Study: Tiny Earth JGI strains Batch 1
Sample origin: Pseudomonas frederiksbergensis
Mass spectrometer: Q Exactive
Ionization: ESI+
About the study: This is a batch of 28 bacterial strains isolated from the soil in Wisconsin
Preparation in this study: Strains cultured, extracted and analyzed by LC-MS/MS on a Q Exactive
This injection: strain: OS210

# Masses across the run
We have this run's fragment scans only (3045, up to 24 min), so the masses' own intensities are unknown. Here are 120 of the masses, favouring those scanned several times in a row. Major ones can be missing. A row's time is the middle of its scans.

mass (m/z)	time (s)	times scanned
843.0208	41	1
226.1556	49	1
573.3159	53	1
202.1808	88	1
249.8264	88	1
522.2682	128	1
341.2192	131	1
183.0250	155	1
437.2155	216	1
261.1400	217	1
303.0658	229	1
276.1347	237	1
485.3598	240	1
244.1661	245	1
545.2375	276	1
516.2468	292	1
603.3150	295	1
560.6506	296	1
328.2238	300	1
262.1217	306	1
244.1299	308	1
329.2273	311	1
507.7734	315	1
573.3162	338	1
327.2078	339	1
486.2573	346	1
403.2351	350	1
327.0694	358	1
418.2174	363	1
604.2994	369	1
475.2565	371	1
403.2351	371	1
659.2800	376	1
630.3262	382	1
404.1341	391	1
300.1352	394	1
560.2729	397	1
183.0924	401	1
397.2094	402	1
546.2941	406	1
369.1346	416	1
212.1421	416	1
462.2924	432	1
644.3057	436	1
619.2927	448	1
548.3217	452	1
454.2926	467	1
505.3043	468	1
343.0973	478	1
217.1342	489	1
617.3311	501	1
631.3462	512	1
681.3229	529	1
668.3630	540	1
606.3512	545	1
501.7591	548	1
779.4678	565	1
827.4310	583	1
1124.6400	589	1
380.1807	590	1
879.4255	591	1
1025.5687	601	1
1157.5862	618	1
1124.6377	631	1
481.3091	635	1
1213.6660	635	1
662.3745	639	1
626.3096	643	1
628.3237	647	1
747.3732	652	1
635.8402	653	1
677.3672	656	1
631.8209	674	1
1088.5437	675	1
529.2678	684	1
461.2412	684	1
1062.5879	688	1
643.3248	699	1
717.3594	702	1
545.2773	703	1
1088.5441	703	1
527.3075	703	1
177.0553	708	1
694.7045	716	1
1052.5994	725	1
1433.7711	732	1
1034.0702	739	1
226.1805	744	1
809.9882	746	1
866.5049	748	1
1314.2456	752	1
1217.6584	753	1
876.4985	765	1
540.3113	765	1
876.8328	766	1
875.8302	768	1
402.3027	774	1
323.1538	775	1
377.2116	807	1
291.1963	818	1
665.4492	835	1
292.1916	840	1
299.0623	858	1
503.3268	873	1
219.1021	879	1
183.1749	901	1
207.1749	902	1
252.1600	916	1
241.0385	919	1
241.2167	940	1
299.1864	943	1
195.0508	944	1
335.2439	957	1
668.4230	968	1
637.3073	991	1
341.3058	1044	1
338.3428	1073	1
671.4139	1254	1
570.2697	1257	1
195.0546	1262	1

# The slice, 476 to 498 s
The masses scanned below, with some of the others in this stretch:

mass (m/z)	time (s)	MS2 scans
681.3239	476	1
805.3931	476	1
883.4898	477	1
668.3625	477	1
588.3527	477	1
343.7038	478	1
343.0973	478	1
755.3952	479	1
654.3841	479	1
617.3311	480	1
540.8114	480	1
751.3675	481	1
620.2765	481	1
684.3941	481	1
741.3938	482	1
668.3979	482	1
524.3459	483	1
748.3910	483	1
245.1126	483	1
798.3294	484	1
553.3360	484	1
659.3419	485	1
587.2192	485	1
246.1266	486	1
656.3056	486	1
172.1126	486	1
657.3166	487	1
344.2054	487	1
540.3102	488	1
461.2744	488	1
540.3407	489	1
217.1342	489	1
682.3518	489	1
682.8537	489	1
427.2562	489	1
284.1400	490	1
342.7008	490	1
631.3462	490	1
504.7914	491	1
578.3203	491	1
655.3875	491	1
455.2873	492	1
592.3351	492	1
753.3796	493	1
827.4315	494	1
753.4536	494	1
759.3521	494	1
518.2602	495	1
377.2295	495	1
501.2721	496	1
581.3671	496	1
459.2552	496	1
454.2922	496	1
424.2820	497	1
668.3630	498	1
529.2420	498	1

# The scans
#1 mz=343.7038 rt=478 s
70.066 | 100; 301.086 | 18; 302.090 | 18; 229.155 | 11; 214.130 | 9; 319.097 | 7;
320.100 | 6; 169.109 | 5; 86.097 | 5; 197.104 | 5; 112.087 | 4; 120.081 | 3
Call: Small ions: 86.097 C5H12N+. No confident formula. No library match.

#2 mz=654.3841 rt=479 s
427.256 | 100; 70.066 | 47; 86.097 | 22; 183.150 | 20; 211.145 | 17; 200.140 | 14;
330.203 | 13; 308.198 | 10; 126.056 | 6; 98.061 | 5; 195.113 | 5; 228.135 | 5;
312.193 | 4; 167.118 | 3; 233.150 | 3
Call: [M+H]+ of C30H51N7O9; a weak lead is CCC(C)C(NC(=O)C(N)CC(N)=O)C(=O)N1CCCC1C(=O)N1CCCC1C(=O)NC(CC(C)C)C(=O)NC(C(=O)O)C(C)O or something close to it. Likely class: Polypeptides.
Fragment ions: 70.066 C4H8N+; 86.097 C5H12N+; 98.061 C5H8NO+; 126.056 C6H8NO2+; 183.150 C10H19N2O+; 195.113 C10H15N2O2+; 200.140 C9H18N3O2+; 211.145 C11H19N2O2+; 228.135 C10H18N3O3+; 308.198 C16H26N3O3+; 312.193 C15H26N3O4+; 330.203 C15H28N3O5+; 427.256 C20H35N4O6+

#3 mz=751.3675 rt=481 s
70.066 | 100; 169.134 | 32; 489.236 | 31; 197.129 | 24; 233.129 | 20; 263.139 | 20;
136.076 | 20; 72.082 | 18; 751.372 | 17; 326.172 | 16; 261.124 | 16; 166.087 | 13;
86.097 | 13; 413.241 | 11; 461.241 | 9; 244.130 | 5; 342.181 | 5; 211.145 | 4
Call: [M+H]+ of C38H50N6O10; a weak lead is CC(C)C(NC(=O)C1CCCN1C(=O)C(N)Cc1ccc(O)cc1)C(=O)NC(CCC(=O)O)C(=O)N1CCCC1C(=O)NC(Cc1ccccc1)C(=O)O or something close to it. Likely class: Carboxylic acids and derivatives.
Fragment ions: 70.066 C4H8N+; 72.082 C4H10N+; 86.097 C5H12N+; 136.076 C8H10NO+; 166.087 C9H12NO2+; 169.134 C9H17N2O+; 197.129 C10H17N2O2+; 233.129 C13H17N2O2+; 244.130 C10H18N3O4+; 261.124 C14H17N2O3+; 263.139 C14H19N2O3+; 326.172 C15H24N3O5+; 413.241 C19H33N4O6+; 489.236 C24H33N4O7+; 751.372 C38H51N6O10+ precursor

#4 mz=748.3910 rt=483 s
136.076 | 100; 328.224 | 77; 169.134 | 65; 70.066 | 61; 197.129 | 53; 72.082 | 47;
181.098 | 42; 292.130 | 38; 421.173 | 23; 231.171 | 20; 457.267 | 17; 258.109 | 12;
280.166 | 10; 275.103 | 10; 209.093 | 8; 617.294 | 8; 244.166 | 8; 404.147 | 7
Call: [M+H]+ of C35H53N7O11; a weak lead is CC(C)CC(NC(=O)C(NC(=O)C1CCCN1C(=O)C(CCC(=O)O)NC(=O)C(CCC(N)=O)NC(=O)C(N)Cc1ccc(O)cc1)C(C)C)C(=O)O or something close to it. Likely class: Carboxylic acids and derivatives.
Fragment ions: 70.066 C4H8N+; 72.082 C4H10N+; 136.076 C8H10NO+; 169.134 C9H17N2O+; 181.098 C9H13N2O2+; 197.129 C10H17N2O2+; 209.093 C10H13N2O3+; 231.171 C11H23N2O3+; 244.166 C11H22N3O3+; 258.109 C10H16N3O5+; 275.103 C14H15N2O4+; 280.166 C14H22N3O3+; 292.130 C14H18N3O4+; 328.224 C16H30N3O4+; 617.294 C29H41N6O9+
Structure candidates for C35H53N7O11 [M+H]+, most likely first: CC(C)CC(NC(=O)C(NC(=O)C1CCCN1C(=O)C(CCC(=O)O)NC(=O)C(CCC(N)=O)NC(=O)C(N)Cc1ccc(O)cc1)C(C)C)C(=O)O 37%; not listed 63%

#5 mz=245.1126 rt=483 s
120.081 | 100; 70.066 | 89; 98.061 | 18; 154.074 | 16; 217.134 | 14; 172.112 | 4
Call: Small ions: 120.081 C8H10N+, 98.061 C5H8NO+. Possible markers: 120.081 (phenylalanine immonium). No confident formula. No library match.

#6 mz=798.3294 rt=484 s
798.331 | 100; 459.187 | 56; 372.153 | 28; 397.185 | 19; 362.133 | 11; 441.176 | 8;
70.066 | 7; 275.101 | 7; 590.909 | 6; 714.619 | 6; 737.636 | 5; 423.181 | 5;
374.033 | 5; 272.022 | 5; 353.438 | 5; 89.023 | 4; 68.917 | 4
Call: Likely formula C35H49N7O13 ([M+Na]+, ion C35H49N7NaO13+). Another ion of the same compound would help confirm this.
Fragment ions: 70.066 C4H8N+; 89.023 C3H5O3+; 275.101 C12H16N2NaO4+; 372.153 C14H22N5O7+; 798.331 C35H49N7NaO13+ precursor

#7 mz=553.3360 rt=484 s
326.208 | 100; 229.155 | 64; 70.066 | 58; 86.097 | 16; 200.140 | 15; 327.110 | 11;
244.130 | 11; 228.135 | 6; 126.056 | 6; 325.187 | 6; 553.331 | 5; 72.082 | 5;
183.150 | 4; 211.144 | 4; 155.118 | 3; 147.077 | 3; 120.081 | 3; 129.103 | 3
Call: [M+H]+ of C26H44N6O7; a weak lead is CCC(C)C(NC(=O)C(N)CC(N)=O)C(=O)N1CCCC1C(=O)N1CCCC1C(=O)NC(CC(C)C)C(=O)O or something close to it. Likely class: Polypeptides. This scan alone may not settle the call.
Fragment ions: 70.066 C4H8N+; 72.082 C4H10N+; 86.097 C5H12N+; 126.056 C6H8NO2+; 183.150 C10H19N2O+; 200.140 C9H18N3O2+; 228.135 C10H18N3O3+; 229.155 C11H21N2O3+; 244.130 C10H18N3O4+; 325.187 C15H25N4O4+; 326.208 C16H28N3O4+; 553.331 C26H45N6O7+ precursor

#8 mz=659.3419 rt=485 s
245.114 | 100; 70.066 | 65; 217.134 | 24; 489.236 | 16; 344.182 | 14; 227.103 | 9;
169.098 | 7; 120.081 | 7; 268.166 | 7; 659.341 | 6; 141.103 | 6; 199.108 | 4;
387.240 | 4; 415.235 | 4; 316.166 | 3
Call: [M+H]+ of C32H46N6O9; a weak lead is CC(NC(=O)C(N)C(C)C)C(=O)N1CCCC1C(=O)NC(Cc1ccccc1)C(=O)N1CCCC1C(=O)NC(CCC(=O)O)C(=O)O or something close to it. This scan alone may not settle the call.
Fragment ions: 70.066 C4H8N+; 120.081 C8H10N+; 141.103 C7H13N2O+; 169.098 C8H13N2O2+; 199.108 C9H15N2O3+; 217.134 C13H17N2O+; 227.103 C10H15N2O4+; 245.114 C10H17N2O5+; 268.166 C13H22N3O3+; 344.182 C15H26N3O6+; 489.236 C24H33N4O7+; 659.341 C32H47N6O9+ precursor

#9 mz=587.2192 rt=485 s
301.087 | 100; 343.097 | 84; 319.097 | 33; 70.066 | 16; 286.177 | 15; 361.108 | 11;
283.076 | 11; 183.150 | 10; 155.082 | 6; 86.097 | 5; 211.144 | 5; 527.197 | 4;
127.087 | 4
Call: Small ions: 155.082 C7H11N2O2+, 86.097 C5H12N+. No confident formula. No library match.

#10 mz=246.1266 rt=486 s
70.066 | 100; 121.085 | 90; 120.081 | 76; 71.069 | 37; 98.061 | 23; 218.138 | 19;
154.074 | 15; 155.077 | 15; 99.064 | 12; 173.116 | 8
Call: Small ions: 120.081 C8H10N+, 98.061 C5H8NO+. Possible markers: 120.081 (phenylalanine immonium). No confident formula. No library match.

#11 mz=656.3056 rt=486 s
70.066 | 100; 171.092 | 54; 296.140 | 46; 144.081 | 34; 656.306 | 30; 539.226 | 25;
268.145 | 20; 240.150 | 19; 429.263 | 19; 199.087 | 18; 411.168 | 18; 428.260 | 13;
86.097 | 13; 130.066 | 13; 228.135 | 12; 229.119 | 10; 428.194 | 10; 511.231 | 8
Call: Likely formula C31H41N7O9 ([M+H]+, ion C31H42N7O9+).
Fragment ions: 70.066 C4H8N+; 86.097 C5H12N+; 130.066 C9H8N+; 144.081 C10H10N+; 171.092 C11H11N2+; 199.087 C12H11N2O+; 228.135 C10H18N3O3+; 229.119 C10H17N2O4+; 240.150 C15H18N3+; 268.145 C16H18N3O+; 296.140 C17H18N3O2+; 411.168 C21H23N4O5+; 429.263 C22H33N6O3+; 511.231 C25H31N6O6+; 539.226 C26H31N6O7+; 656.306 C31H42N7O9+ precursor
Structure candidates for C31H41N7O9 [M+H]+, most likely first: CC(C)C(NC(=O)C(CCC(N)=O)NC(=O)C(CC(=O)O)NC(=O)C1Cc2c([nH]c3ccccc23)CN1C(=O)C1CCCN1)C(=O)O (in silico) 11%; not listed 89%

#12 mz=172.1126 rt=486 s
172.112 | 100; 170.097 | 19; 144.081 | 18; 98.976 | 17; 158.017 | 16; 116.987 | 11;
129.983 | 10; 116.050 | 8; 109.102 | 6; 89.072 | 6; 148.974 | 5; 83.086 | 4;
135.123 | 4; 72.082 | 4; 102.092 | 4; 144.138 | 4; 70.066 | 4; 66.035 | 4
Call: Likely formula C12H13N ([M+H]+, ion C12H14N+).

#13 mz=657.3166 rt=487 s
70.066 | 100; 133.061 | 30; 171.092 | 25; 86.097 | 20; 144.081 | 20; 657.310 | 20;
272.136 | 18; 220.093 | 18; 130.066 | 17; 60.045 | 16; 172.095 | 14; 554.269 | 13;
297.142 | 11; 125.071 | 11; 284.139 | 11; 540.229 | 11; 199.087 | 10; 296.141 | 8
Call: Small ions: 171.092 C11H11N2+, 144.081 C10H10N+, 130.066 C9H8N+, 125.071 C6H9N2O+, 86.097 C5H12N+. Possible markers: 130.066 (indole methylene), 86.097 (leucine or isoleucine immonium). No confident formula. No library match.

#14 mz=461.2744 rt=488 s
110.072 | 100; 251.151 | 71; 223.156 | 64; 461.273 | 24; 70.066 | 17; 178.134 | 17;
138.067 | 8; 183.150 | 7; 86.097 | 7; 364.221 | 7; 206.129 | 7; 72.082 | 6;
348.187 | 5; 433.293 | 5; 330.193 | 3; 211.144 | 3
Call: Likely formula C22H38N4O5 ([M+Na]+, ion C22H38N4NaO5+). This scan alone may not settle the call.
Fragment ions: 70.066 C4H8N+; 72.082 C4H10N+; 86.097 C5H12N+; 110.072 C5H8N3+; 138.067 C6H8N3O+; 178.134 C10H16N3+; 183.150 C10H19N2O+; 206.129 C11H16N3O+; 251.151 C12H19N4O2+; 364.221 C17H31N3NaO4+ loss of C5H7NO; 461.273 C22H38N4NaO5+ precursor

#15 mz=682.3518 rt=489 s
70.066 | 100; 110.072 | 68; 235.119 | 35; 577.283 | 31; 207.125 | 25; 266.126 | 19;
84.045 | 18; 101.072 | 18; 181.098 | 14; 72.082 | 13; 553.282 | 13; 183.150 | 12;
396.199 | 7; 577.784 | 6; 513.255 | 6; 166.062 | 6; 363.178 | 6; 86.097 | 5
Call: Small ions: 110.072 C5H8N3+, 101.072 C4H9N2O+, 84.045 C4H6NO+. Possible markers: 110.072 (histidine immonium), 84.045 (glutamate or glutamine fragment). No confident formula. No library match.

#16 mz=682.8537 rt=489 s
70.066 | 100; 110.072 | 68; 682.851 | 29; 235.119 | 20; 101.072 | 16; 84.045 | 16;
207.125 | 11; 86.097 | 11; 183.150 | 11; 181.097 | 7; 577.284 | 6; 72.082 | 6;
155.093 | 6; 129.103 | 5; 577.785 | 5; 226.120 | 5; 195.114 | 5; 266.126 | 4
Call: Small ions: 155.093 C6H11N4O+, 129.103 C6H13N2O+, 110.072 C5H8N3+, 101.072 C4H9N2O+, 86.097 C5H12N+, 84.045 C4H6NO+. Possible markers: 110.072 (histidine immonium), 84.045 (glutamate or glutamine fragment). No confident formula. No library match.

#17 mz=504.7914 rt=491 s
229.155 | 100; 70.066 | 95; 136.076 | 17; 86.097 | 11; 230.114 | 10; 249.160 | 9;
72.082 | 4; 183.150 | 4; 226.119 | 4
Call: Small ions: 136.076 C8H10NO+, 86.097 C5H12N+. Possible markers: 136.076 (tyrosine immonium). No confident formula. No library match.

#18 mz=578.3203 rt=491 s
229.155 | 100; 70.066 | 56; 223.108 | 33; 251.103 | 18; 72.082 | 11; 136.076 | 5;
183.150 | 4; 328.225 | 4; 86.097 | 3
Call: Ion formula probably C28H44N5O8+. Another ion of the same compound would help confirm this.
Fragment ions: 70.066 C4H8N+; 72.082 C4H10N+; 136.076 C8H10NO+; 183.150 C10H19N2O+; 223.108 C11H15N2O3+; 229.155 C11H21N2O3+; 251.103 C12H15N2O4+

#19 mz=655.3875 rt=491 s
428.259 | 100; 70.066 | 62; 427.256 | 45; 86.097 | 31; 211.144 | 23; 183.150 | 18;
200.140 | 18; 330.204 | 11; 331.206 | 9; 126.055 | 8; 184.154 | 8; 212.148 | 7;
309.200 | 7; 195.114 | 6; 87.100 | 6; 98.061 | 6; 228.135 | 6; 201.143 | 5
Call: Likely formula C30H51N7O9 ([M+H]+, ion C30H52N7O9+). What was isolated is the M+1 isotope of that ion.

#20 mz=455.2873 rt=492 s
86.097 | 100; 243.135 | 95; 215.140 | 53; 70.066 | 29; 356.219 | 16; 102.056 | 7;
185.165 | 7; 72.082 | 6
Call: Likely formula C22H38N4O6 ([M+H]+, ion C22H39N4O6+). Likely class: Carboxylic acids and derivatives.
Fragment ions: 70.066 C4H8N+; 72.082 C4H10N+; 86.097 C5H12N+; 102.056 C4H8NO2+; 185.165 C10H21N2O+; 215.140 C10H19N2O3+; 243.135 C11H19N2O4+; 356.219 C17H30N3O5+ loss of C5H9NO
Structure candidates for C22H38N4O6 [M+H]+, most likely first: CCC(C)C1NC(=O)C(CCC(=O)O)NC(=O)C(C(C)CC)NC(=O)C(C(C)C)NC1=O (in silico) 5%; CCC(C)C1NC(=O)C(CCC(=O)O)NC(=O)C(C(C)C)NC(=O)C(C(C)CC)NC1=O (in silico) 3%; CCC(C)C1NC(=O)C(CCC(=O)O)NC(=O)C(CC(C)C)NC(=O)C(C(C)C)NC1=O (in silico) 3%; not listed 89%

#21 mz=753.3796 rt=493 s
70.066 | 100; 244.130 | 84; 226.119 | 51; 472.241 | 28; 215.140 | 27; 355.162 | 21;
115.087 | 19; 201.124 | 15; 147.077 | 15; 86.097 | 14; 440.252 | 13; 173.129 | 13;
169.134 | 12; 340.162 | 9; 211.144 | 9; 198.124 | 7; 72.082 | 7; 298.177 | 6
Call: Likely formula C33H52N8O12 ([M+H]+, ion C33H53N8O12+). This scan alone may not settle the call.
Fragment ions: 70.066 C4H8N+; 72.082 C4H10N+; 86.097 C5H12N+; 115.087 C5H11N2O+; 147.077 C5H11N2O3+; 169.134 C9H17N2O+; 173.129 C8H17N2O2+; 198.124 C9H16N3O2+; 201.124 C9H17N2O3+; 211.144 C11H19N2O2+; 215.140 C10H19N2O3+; 226.119 C10H16N3O3+; 244.130 C10H18N3O4+; 298.177 C14H24N3O4+

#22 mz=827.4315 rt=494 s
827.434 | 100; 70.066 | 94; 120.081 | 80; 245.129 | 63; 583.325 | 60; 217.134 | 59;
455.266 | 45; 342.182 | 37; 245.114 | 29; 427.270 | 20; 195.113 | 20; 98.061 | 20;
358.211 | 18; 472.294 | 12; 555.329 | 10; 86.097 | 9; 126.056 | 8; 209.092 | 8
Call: Likely formula C40H58N8O11 ([M+H]+, ion C40H59N8O11+).
Fragment ions: 70.066 C4H8N+; 86.097 C5H12N+; 98.061 C5H8NO+; 120.081 C8H10N+; 126.056 C6H8NO2+; 195.113 C10H15N2O2+; 209.092 C10H13N2O3+; 217.134 C13H17N2O+; 245.114 C10H17N2O5+; 245.129 C14H17N2O2+; 342.182 C19H24N3O3+; 358.211 C17H30N2O6+•; 427.270 C23H39O7+; 472.294 C25H38N5O4+; 827.434 C40H59N8O11+ precursor

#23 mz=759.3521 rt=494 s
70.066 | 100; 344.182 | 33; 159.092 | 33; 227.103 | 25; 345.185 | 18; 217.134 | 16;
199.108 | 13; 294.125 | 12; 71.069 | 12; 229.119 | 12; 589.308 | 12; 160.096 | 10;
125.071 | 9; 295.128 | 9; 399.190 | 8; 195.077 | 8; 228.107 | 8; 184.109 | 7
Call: Ion formula probably C43H47N6O7+.
Fragment ions: 70.066 C4H8N+; 125.071 C6H9N2O+; 159.092 C10H11N2+; 184.109 C8H14N3O2+; 195.077 C9H11N2O3+; 199.108 C9H15N2O3+; 217.134 C13H17N2O+; 227.103 C10H15N2O4+; 229.119 C10H17N2O4+; 294.125 C17H16N3O2+; 344.182 C15H26N3O6+; 345.185 C24H25O2+; 399.190 C17H27N4O7+

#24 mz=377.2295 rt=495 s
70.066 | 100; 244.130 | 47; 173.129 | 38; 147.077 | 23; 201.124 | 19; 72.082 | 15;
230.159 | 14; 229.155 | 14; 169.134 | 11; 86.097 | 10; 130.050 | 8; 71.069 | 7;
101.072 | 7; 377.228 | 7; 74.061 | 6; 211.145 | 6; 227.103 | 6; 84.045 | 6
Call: Ion formula probably C17H33N2O7+. This spectrum alone may not be enough to confirm it.
Fragment ions: 70.066 C4H8N+; 72.082 C4H10N+; 74.061 C3H8NO+; 84.045 C4H6NO+; 86.097 C5H12N+; 101.072 C4H9N2O+; 130.050 C5H8NO3+; 147.077 C5H11N2O3+; 169.134 C9H17N2O+; 173.129 C8H17N2O2+; 201.124 C9H17N2O3+; 211.145 C11H19N2O2+; 229.155 C11H21N2O3+; 377.228 C17H33N2O7+ precursor

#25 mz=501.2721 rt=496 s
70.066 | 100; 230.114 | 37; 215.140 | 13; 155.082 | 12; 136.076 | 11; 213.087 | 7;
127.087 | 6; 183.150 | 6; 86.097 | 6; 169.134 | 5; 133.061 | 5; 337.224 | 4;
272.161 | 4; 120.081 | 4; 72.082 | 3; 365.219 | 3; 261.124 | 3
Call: Small ions: 155.082 C7H11N2O2+, 136.076 C8H10NO+, 127.087 C6H11N2O+, 86.097 C5H12N+. No confident formula. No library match.

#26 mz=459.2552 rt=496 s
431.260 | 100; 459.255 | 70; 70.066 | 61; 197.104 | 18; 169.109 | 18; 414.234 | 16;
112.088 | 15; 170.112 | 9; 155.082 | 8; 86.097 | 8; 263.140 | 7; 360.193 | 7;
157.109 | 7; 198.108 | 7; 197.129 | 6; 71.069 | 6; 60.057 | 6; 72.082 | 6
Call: Ion formula probably C22H32N7O4+. What was isolated is the M+1 isotope of that ion.

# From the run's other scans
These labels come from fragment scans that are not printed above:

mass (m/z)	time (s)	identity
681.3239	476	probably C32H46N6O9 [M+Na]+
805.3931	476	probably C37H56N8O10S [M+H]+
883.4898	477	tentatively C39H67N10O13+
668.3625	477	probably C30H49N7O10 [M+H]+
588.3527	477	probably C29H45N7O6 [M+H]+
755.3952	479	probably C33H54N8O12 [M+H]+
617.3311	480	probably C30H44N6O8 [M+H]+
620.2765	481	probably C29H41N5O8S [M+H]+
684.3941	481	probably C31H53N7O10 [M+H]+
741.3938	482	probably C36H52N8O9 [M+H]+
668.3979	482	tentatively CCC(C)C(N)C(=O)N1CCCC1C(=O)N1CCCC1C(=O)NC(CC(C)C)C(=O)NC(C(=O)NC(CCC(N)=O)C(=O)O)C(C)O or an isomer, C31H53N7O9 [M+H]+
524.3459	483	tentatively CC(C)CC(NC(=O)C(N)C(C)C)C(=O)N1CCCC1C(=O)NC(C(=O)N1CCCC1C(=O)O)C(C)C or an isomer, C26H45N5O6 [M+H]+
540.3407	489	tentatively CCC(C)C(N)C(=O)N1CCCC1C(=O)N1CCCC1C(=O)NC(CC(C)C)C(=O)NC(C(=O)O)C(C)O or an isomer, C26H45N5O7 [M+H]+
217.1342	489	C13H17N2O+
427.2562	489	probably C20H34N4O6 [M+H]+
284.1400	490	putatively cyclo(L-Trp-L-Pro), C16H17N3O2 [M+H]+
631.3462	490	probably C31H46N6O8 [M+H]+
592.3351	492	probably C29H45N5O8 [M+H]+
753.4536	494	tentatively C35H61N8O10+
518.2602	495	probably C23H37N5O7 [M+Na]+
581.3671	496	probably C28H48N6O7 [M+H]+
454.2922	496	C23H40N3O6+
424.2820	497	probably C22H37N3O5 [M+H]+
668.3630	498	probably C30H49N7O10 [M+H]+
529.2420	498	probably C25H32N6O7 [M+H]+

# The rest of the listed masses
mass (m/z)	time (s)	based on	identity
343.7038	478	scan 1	unlabelled
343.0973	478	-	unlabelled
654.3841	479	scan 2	tentatively CCC(C)C(NC(=O)C(N)CC(N)=O)C(=O)N1CCCC1C(=O)N1CCCC1C(=O)NC(CC(C)C)C(=O)NC(C(=O)O)C(C)O or an isomer, C30H51N7O9 [M+H]+
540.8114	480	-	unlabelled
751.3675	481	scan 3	tentatively CC(C)C(NC(=O)C1CCCN1C(=O)C(N)Cc1ccc(O)cc1)C(=O)NC(CCC(=O)O)C(=O)N1CCCC1C(=O)NC(Cc1ccccc1)C(=O)O or an isomer, C38H50N6O10 [M+H]+
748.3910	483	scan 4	tentatively CC(C)CC(NC(=O)C(NC(=O)C1CCCN1C(=O)C(CCC(=O)O)NC(=O)C(CCC(N)=O)NC(=O)C(N)Cc1ccc(O)cc1)C(C)C)C(=O)O or an isomer, C35H53N7O11 [M+H]+
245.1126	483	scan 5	unlabelled
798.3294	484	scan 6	probably C35H49N7O13 [M+Na]+
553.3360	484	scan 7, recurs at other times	tentatively CCC(C)C(NC(=O)C(N)CC(N)=O)C(=O)N1CCCC1C(=O)N1CCCC1C(=O)NC(CC(C)C)C(=O)O or an isomer, C26H44N6O7 [M+H]+ (perhaps background, or a peak's tail)
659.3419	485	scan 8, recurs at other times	tentatively CC(NC(=O)C(N)C(C)C)C(=O)N1CCCC1C(=O)NC(Cc1ccccc1)C(=O)N1CCCC1C(=O)NC(CCC(=O)O)C(=O)O or an isomer, C32H46N6O9 [M+H]+ (perhaps background, or a peak's tail)
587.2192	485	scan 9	unlabelled
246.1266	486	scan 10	unlabelled
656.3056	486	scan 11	probably C31H41N7O9 [M+H]+
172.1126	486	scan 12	probably C12H13N [M+H]+
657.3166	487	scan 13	unlabelled
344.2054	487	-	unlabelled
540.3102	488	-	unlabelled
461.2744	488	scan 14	probably C22H38N4O5 [M+Na]+
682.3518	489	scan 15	unlabelled
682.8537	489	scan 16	unlabelled
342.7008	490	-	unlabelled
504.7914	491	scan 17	unlabelled
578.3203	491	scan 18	tentatively C28H44N5O8+
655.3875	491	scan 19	perhaps an isotope peak of C30H52N7O9+
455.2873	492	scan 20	probably C22H38N4O6 [M+H]+
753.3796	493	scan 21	probably C33H52N8O12 [M+H]+
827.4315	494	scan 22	probably C40H58N8O11 [M+H]+
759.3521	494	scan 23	tentatively C43H47N6O7+
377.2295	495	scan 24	tentatively C17H33N2O7+
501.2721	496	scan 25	unlabelled
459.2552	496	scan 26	perhaps an isotope peak of C22H32N7O4+